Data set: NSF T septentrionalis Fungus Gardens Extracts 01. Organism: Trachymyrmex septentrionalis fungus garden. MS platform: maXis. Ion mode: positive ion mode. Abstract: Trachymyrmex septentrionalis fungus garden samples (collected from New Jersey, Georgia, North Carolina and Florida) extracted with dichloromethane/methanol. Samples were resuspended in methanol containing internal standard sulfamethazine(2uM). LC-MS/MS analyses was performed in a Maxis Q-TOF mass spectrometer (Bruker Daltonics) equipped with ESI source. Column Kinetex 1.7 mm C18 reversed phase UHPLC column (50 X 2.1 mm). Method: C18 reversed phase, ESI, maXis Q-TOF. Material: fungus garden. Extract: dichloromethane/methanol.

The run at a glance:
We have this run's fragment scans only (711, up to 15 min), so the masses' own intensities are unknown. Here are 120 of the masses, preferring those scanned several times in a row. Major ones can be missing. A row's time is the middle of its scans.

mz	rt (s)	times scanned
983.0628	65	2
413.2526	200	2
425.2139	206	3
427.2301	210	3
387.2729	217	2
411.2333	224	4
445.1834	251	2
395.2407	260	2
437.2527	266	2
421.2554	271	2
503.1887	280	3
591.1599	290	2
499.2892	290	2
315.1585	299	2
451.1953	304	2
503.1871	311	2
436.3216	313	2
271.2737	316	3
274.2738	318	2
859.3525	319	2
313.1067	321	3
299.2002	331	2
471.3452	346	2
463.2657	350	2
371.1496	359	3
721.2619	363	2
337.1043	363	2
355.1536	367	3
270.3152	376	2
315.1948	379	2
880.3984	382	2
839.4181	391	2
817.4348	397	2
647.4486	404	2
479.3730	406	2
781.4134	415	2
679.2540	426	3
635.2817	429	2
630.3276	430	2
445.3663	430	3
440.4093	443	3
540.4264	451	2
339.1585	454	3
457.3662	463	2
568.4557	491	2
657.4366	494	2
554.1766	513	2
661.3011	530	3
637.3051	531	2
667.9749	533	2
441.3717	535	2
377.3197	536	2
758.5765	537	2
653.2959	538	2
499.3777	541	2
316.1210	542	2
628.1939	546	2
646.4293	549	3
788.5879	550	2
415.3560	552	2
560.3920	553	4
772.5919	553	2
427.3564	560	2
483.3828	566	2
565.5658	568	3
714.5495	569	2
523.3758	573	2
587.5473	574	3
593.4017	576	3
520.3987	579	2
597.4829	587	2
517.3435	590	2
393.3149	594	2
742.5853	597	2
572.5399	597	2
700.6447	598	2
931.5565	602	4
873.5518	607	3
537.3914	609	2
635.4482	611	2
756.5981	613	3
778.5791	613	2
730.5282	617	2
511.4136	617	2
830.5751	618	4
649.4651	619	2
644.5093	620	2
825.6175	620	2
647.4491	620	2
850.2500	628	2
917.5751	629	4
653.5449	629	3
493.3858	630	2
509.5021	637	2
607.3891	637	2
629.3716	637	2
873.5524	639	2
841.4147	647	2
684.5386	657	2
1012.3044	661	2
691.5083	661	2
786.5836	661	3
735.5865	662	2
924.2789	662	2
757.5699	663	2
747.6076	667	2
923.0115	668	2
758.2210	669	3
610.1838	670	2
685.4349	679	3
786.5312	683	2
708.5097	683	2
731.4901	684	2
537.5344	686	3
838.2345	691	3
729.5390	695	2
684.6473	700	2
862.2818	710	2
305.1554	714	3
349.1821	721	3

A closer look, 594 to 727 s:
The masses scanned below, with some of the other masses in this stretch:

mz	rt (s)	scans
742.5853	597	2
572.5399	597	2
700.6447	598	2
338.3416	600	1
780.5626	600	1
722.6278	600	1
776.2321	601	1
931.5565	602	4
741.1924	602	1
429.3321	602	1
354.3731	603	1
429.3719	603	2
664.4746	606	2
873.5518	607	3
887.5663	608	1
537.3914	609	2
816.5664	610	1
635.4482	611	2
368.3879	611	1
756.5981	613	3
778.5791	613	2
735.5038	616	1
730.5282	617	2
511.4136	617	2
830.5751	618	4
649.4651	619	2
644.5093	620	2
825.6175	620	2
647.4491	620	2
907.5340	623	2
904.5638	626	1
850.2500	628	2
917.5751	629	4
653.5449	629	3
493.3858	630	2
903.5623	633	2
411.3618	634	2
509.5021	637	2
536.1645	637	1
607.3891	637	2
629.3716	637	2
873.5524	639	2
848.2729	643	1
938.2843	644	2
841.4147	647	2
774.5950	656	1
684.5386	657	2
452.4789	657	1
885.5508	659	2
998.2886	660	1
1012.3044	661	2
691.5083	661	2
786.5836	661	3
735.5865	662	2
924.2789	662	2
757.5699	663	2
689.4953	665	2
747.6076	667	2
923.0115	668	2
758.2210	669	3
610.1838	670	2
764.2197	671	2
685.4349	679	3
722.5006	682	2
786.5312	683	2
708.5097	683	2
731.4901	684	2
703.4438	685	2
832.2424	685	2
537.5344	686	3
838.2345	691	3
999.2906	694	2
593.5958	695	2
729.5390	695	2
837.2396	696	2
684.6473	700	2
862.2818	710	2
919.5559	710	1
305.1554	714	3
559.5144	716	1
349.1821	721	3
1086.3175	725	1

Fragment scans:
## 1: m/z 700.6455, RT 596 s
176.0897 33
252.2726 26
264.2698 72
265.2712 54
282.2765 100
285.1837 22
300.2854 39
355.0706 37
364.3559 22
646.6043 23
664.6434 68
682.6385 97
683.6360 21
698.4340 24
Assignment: Best ion formula, uncertain: C42H86NO6+.

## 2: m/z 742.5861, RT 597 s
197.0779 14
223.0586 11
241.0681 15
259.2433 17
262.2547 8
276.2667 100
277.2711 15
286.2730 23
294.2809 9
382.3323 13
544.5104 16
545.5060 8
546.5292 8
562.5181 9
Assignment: Best ion formula, uncertain: C42H80NO9+. This scan alone may not settle the call.

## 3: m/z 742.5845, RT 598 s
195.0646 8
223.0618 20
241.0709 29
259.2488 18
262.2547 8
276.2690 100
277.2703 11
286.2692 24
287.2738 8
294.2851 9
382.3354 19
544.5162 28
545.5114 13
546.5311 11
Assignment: Likely the lipid HexCer 36:2;O3 (C42H79NO9, [M+H]+). This scan alone may not settle the call. Confidence 0.83.
Fragment ions:
195.0646 = C10H11O4+
223.0618 = C14H9NO2+•
241.0709 = C11H13O6+
276.2690 = C19H34N+
545.5114 = C33H69O5+

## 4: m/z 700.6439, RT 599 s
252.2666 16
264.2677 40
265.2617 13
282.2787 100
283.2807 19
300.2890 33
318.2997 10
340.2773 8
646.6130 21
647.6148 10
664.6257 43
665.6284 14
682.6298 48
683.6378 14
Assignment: C42H86NO6+; most likely C42H85NO6 as [M+H]+. No structure assigned. Confidence 0.97. Likely class: Sphingolipids.
Fragment ions:
264.2677 = C18H34N+
282.2787 = C18H36NO+
300.2890 = C18H38NO2+
318.2997 = C18H40NO3+
646.6130 = C42H80NO3+ (loss of 3 H2O)
664.6257 = C42H82NO4+ (loss of 2 H2O)

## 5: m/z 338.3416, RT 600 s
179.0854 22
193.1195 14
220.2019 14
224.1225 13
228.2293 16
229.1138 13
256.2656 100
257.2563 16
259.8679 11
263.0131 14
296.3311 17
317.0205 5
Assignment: The ion is C22H44NO+. This scan alone may not settle the call.

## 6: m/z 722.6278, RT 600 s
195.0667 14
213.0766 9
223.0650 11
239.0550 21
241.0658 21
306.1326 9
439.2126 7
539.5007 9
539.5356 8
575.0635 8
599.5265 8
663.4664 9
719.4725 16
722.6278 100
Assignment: Appears at about the same time as scan 4, and together they fit one molecule, C42H85NO6, as [M+H]+ there and [M+Na]+ here. The ion is then C42H85NNaO6+.

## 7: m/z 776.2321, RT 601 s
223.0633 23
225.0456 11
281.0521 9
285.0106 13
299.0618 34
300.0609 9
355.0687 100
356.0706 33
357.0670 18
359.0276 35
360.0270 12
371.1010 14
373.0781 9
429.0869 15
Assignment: Likely siloxane background ion. Confidence 0.95.

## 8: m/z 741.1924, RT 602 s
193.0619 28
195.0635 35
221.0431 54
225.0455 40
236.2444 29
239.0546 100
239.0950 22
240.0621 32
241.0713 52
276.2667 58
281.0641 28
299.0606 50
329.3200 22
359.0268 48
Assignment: Likely siloxane background ion. This scan alone may not settle the call. Confidence 0.93.

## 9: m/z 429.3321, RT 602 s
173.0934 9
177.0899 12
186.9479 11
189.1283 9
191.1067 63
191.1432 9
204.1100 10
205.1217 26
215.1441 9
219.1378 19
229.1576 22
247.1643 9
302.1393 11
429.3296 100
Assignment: Formula candidates: C23H45N2O5+, score 0.23. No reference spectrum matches.

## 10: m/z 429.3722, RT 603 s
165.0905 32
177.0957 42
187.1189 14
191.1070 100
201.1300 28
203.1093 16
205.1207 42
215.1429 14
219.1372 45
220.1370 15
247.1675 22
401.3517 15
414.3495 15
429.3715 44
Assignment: The ion is C29H49O2+.

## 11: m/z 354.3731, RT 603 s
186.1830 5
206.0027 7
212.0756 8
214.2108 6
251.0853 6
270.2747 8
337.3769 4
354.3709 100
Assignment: Best ion formula, uncertain: C23H48NO+. This scan alone may not settle the call.

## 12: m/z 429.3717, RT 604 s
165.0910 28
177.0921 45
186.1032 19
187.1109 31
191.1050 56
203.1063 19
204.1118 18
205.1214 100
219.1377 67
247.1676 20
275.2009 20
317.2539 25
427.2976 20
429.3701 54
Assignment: Best ion formula, uncertain: C29H49O2+.

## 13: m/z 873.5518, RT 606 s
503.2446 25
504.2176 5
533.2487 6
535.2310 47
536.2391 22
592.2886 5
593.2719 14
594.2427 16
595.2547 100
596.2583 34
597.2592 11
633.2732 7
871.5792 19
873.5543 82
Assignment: Best ion formula, uncertain: C54H73N4O6+. This scan alone may not settle the call. Confidence 0.72.
Fragment ions:
504.2176 = C33H30NO4+
535.2310 = C32H31N4O4+
536.2391 = C32H32N4O4+•
595.2547 = C34H35N4O6+
633.2732 = C37H37N4O6+
873.5543 = C54H73N4O6+ precursor

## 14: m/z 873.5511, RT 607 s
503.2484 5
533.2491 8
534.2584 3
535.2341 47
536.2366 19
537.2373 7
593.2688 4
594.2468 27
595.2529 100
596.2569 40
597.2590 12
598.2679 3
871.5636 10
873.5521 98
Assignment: Best ion formula, uncertain: C54H73N4O6+. This scan alone may not settle the call. Confidence 0.72.
Fragment ions:
535.2341 = C32H31N4O4+
594.2468 = C34H34N4O6+•
595.2529 = C34H35N4O6+
873.5521 = C54H73N4O6+ precursor

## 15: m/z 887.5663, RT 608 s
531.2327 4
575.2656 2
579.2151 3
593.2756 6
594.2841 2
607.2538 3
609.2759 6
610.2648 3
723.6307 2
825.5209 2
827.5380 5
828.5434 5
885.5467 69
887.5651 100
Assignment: Best ion formula, uncertain: C55H75N4O6+.

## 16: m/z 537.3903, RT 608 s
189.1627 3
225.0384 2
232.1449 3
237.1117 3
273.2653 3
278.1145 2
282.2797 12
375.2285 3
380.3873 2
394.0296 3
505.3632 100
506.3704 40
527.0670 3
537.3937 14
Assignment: Best ion formula, uncertain: C33H54NaO4+. Confidence 0.62.
Fragment ions:
505.3632 = C32H50NaO3+ (loss of CH4O)
506.3704 = C32H51NaO3+•
537.3937 = C33H54NaO4+ precursor

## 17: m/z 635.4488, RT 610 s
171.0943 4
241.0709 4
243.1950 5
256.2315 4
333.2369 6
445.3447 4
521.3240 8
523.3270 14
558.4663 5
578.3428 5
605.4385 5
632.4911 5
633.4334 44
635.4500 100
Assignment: Best ion formula, uncertain: C35H64NaO8+. Another ion of the same compound would help confirm this.

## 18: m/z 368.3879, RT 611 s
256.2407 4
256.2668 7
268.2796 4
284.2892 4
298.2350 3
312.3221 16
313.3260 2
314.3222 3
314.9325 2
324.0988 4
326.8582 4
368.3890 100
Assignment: Best ion formula, uncertain: C24H50NO+. This scan alone may not settle the call.

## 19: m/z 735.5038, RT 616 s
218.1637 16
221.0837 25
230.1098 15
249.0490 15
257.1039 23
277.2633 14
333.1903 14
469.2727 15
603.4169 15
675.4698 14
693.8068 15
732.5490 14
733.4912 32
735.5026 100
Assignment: Best ion formula, uncertain: C40H72NaO10+. This scan alone may not settle the call.

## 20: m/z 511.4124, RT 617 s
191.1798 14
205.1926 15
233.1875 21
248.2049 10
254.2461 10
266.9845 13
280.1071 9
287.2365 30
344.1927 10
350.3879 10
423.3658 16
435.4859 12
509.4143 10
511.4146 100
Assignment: Best ion formula, uncertain: C34H55O3+. This scan alone may not settle the call.

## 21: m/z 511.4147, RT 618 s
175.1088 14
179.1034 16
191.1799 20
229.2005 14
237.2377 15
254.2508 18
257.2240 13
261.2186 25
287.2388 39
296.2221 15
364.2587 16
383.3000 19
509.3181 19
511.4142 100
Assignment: Best ion formula, uncertain: C34H55O3+. This scan alone may not settle the call. Some main peaks are unassigned, so the spectrum may be mixed.

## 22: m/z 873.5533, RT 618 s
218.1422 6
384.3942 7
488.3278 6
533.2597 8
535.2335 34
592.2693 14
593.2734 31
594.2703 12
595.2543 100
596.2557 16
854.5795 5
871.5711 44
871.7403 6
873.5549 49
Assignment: Best ion formula, uncertain: C54H73N4O6+. This scan alone may not settle the call. Confidence 0.72.
Fragment ions:
384.3942 = C23H50N3O+
488.3278 = C31H42N3O2+
535.2335 = C32H31N4O4+
592.2693 = C37H38NO6+
593.2734 = C35H37N4O5+
594.2703 = C36H38N2O6+•
595.2543 = C34H35N4O6+
873.5549 = C54H73N4O6+ precursor

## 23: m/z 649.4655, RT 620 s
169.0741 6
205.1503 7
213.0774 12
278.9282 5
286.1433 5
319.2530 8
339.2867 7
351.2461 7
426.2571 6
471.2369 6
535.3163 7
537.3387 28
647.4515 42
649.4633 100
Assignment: Best ion formula, uncertain: C36H66NaO8+. Another ion of the same compound would help confirm this.

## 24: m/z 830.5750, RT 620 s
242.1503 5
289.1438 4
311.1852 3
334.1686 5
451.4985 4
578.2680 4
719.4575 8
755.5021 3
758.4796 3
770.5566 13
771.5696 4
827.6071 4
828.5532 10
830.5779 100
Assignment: Losses from the precursor: C2H4O2 to 770.5566. No formula scored well. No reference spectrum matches.

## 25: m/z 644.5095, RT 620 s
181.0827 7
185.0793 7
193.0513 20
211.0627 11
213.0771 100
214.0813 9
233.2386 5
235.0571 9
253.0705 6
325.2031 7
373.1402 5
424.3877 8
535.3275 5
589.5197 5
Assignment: Best ion formula, uncertain: C36H70NO8+. This scan alone may not settle the call.

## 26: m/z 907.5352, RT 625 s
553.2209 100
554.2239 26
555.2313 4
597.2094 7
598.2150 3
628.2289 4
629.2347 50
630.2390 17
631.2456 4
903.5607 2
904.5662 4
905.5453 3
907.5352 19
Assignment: Best ion formula, uncertain: C55H72N4NaO6+. Confidence 0.51.
Ranked candidates for C55H72N4O6 [M+Na]+:
Pheophytin-b, C=Cc1c(C)c2cc3nc(c4c5[nH]c(cc6nc(cc1[nH]2)C(C=O)=C6CC)c(C)c5C(=O)C4C(=O)OC)C(CCC(=O)OCC=C(C)CCCC(C)CCCC(C)CCCC(C)C)C3C, p=12%
other, p=88%
Fragment ions:
597.2094 = C34H30N4NaO5+
629.2347 = C35H34N4NaO6+
907.5352 = C55H72N4NaO6+ precursor

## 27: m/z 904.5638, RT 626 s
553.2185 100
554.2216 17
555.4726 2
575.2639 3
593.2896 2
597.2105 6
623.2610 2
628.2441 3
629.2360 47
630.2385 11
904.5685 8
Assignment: Best ion formula, uncertain: C55H75N4O7+. What was isolated is the M+1 isotope of that ion. Confidence 0.71.

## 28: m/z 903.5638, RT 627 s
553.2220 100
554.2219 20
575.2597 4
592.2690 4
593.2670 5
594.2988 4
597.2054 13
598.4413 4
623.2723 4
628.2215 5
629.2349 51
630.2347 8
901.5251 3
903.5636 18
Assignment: C55H75N4O7+; most likely C55H74N4O7 as [M+H]+. No structure assigned. This scan alone may not settle the call. Confidence 0.74.
Fragment ions:
553.2220 = C34H33O7+
592.2690 = C37H38NO6+
593.2670 = C36H37N2O6+
903.5636 = C55H75N4O7+ precursor

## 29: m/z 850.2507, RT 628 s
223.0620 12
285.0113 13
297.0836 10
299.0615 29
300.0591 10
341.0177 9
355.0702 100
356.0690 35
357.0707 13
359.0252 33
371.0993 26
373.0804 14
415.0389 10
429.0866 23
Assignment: Likely siloxane background ion. Confidence 0.95.

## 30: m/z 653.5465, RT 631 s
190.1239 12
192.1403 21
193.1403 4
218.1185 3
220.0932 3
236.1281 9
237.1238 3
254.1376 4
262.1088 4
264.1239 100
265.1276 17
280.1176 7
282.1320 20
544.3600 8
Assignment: Best ion formula, uncertain: C38H73N2O6+. Another ion of the same compound would help confirm this. Confidence 0.70.
Fragment ions:
236.1281 = C13H18NO3+
264.1239 = C14H18NO4+
280.1176 = C14H18NO5+
282.1320 = C14H20NO5+

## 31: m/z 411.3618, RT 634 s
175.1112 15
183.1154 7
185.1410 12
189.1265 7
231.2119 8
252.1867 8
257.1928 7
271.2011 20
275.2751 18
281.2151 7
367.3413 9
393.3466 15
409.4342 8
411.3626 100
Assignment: The ion is C29H47O+. This scan alone may not settle the call.

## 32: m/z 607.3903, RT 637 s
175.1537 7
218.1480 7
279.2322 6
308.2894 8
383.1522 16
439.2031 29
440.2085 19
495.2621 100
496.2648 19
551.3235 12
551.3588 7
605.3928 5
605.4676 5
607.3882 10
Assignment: Best ion formula, uncertain: C38H56O4P+. This scan alone may not settle the call.

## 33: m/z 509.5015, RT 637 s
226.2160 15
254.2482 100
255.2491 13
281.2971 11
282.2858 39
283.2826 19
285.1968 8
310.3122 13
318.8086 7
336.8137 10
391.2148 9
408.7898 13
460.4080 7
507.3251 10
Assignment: Best ion formula, uncertain: C32H65N2O2+. This scan alone may not settle the call.

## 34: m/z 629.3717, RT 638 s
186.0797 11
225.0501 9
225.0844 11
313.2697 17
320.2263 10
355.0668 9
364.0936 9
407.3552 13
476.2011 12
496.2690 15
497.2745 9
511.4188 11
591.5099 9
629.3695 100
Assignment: Best ion formula, uncertain: C38H55NaO4P+. Another ion of the same compound would help confirm this.

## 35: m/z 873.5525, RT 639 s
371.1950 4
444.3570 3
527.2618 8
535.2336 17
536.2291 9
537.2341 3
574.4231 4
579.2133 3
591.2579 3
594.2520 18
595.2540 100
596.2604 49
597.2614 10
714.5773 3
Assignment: Best ion formula, uncertain: C54H73N4O6+. This scan alone may not settle the call. Confidence 0.74.
Ranked candidates for C54H72N4O6 [M+H]+:
CCC1=C(C)c2cc3[nH]c(cc4nc(c5c6[nH]c(cc1n2)c(C)c6C(=O)C5C(=O)OC)C(CCC(=O)OCC=C(C)CCCC(C)CCCC(C)CCCC(C)C)C4C)c(C)c3C=O, p=12%
other, p=88%
Fragment ions:
535.2336 = C32H31N4O4+
595.2540 = C34H35N4O6+

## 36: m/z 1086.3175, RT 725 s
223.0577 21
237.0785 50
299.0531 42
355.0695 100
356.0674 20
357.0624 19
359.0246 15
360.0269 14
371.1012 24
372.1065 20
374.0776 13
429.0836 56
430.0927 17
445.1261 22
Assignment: Likely siloxane background ion. This scan alone may not settle the call. Confidence 0.93.

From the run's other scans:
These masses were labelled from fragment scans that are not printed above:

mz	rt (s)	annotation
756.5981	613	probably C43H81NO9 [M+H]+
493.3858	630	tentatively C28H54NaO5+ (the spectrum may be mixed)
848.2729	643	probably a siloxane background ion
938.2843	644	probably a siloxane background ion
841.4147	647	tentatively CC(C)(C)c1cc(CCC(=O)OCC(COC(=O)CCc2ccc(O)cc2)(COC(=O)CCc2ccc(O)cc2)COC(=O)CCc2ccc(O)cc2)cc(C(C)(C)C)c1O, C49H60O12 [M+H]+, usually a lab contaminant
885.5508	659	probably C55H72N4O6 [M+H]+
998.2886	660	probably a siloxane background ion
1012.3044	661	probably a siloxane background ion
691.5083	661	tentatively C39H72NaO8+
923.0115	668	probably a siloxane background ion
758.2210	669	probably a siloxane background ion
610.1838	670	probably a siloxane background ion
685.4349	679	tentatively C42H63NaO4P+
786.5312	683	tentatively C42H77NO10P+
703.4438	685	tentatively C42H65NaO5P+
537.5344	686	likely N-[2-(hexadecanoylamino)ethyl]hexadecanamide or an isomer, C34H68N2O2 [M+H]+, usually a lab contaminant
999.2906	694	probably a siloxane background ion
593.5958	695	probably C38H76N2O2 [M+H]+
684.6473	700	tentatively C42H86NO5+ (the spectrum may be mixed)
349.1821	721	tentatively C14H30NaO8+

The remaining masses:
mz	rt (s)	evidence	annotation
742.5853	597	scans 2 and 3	likely HexCer 36:2;O3, C42H79NO9 [M+H]+
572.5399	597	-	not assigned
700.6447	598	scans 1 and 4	probably C42H85NO6 [M+H]+
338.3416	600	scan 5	probably C22H44NO+
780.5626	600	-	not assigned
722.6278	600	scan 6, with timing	probably [M+Na]+ of the molecule that gives 700.6447 (C42H85NO6)
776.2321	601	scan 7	probably a siloxane background ion
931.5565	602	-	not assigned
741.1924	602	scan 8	probably a siloxane background ion
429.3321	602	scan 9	not assigned
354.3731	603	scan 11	tentatively C23H48NO+
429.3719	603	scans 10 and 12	probably C29H49O2+
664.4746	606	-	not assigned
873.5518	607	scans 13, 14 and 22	tentatively C54H73N4O6+
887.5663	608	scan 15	tentatively C55H75N4O6+
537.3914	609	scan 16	tentatively C33H54NaO4+
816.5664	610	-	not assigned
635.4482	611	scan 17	tentatively C35H64NaO8+
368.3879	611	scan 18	tentatively C24H50NO+
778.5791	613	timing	probably [M+Na]+ of the molecule that gives 756.5981 (C43H81NO9)
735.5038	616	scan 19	tentatively C40H72NaO10+
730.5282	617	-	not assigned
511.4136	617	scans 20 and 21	tentatively C34H55O3+
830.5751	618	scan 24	not assigned
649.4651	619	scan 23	tentatively C36H66NaO8+
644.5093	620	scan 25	tentatively C36H70NO8+
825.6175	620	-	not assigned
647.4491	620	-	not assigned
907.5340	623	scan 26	tentatively C55H72N4NaO6+
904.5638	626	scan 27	perhaps an isotope peak of C55H75N4O7+
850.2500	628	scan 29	probably a siloxane background ion
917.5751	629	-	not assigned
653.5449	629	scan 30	tentatively C38H73N2O6+
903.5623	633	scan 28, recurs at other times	probably C55H74N4O7 [M+H]+ (perhaps background, or a peak's tail)
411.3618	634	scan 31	probably C29H47O+
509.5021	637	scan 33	tentatively C32H65N2O2+
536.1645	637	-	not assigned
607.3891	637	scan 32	tentatively C38H56O4P+
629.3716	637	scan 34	tentatively C38H55NaO4P+
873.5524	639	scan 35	tentatively C54H73N4O6+
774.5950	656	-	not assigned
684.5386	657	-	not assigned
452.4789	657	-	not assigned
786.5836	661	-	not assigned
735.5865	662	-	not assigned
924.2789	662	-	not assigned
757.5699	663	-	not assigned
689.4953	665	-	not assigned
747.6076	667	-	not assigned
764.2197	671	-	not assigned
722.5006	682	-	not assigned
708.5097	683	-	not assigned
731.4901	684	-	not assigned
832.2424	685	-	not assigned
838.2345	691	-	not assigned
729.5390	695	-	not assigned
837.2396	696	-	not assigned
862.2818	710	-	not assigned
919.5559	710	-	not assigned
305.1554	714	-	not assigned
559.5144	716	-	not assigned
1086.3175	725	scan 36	probably a siloxane background ion

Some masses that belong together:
- At 598 s, 2 masses probably come from one molecule, C42H85NO6: 700.6447 [M+H]+ and 722.6278 [M+Na]+.
- At 613 s, 2 masses probably come from one molecule, C43H81NO9: 756.5981 [M+H]+ and 778.5791 [M+Na]+.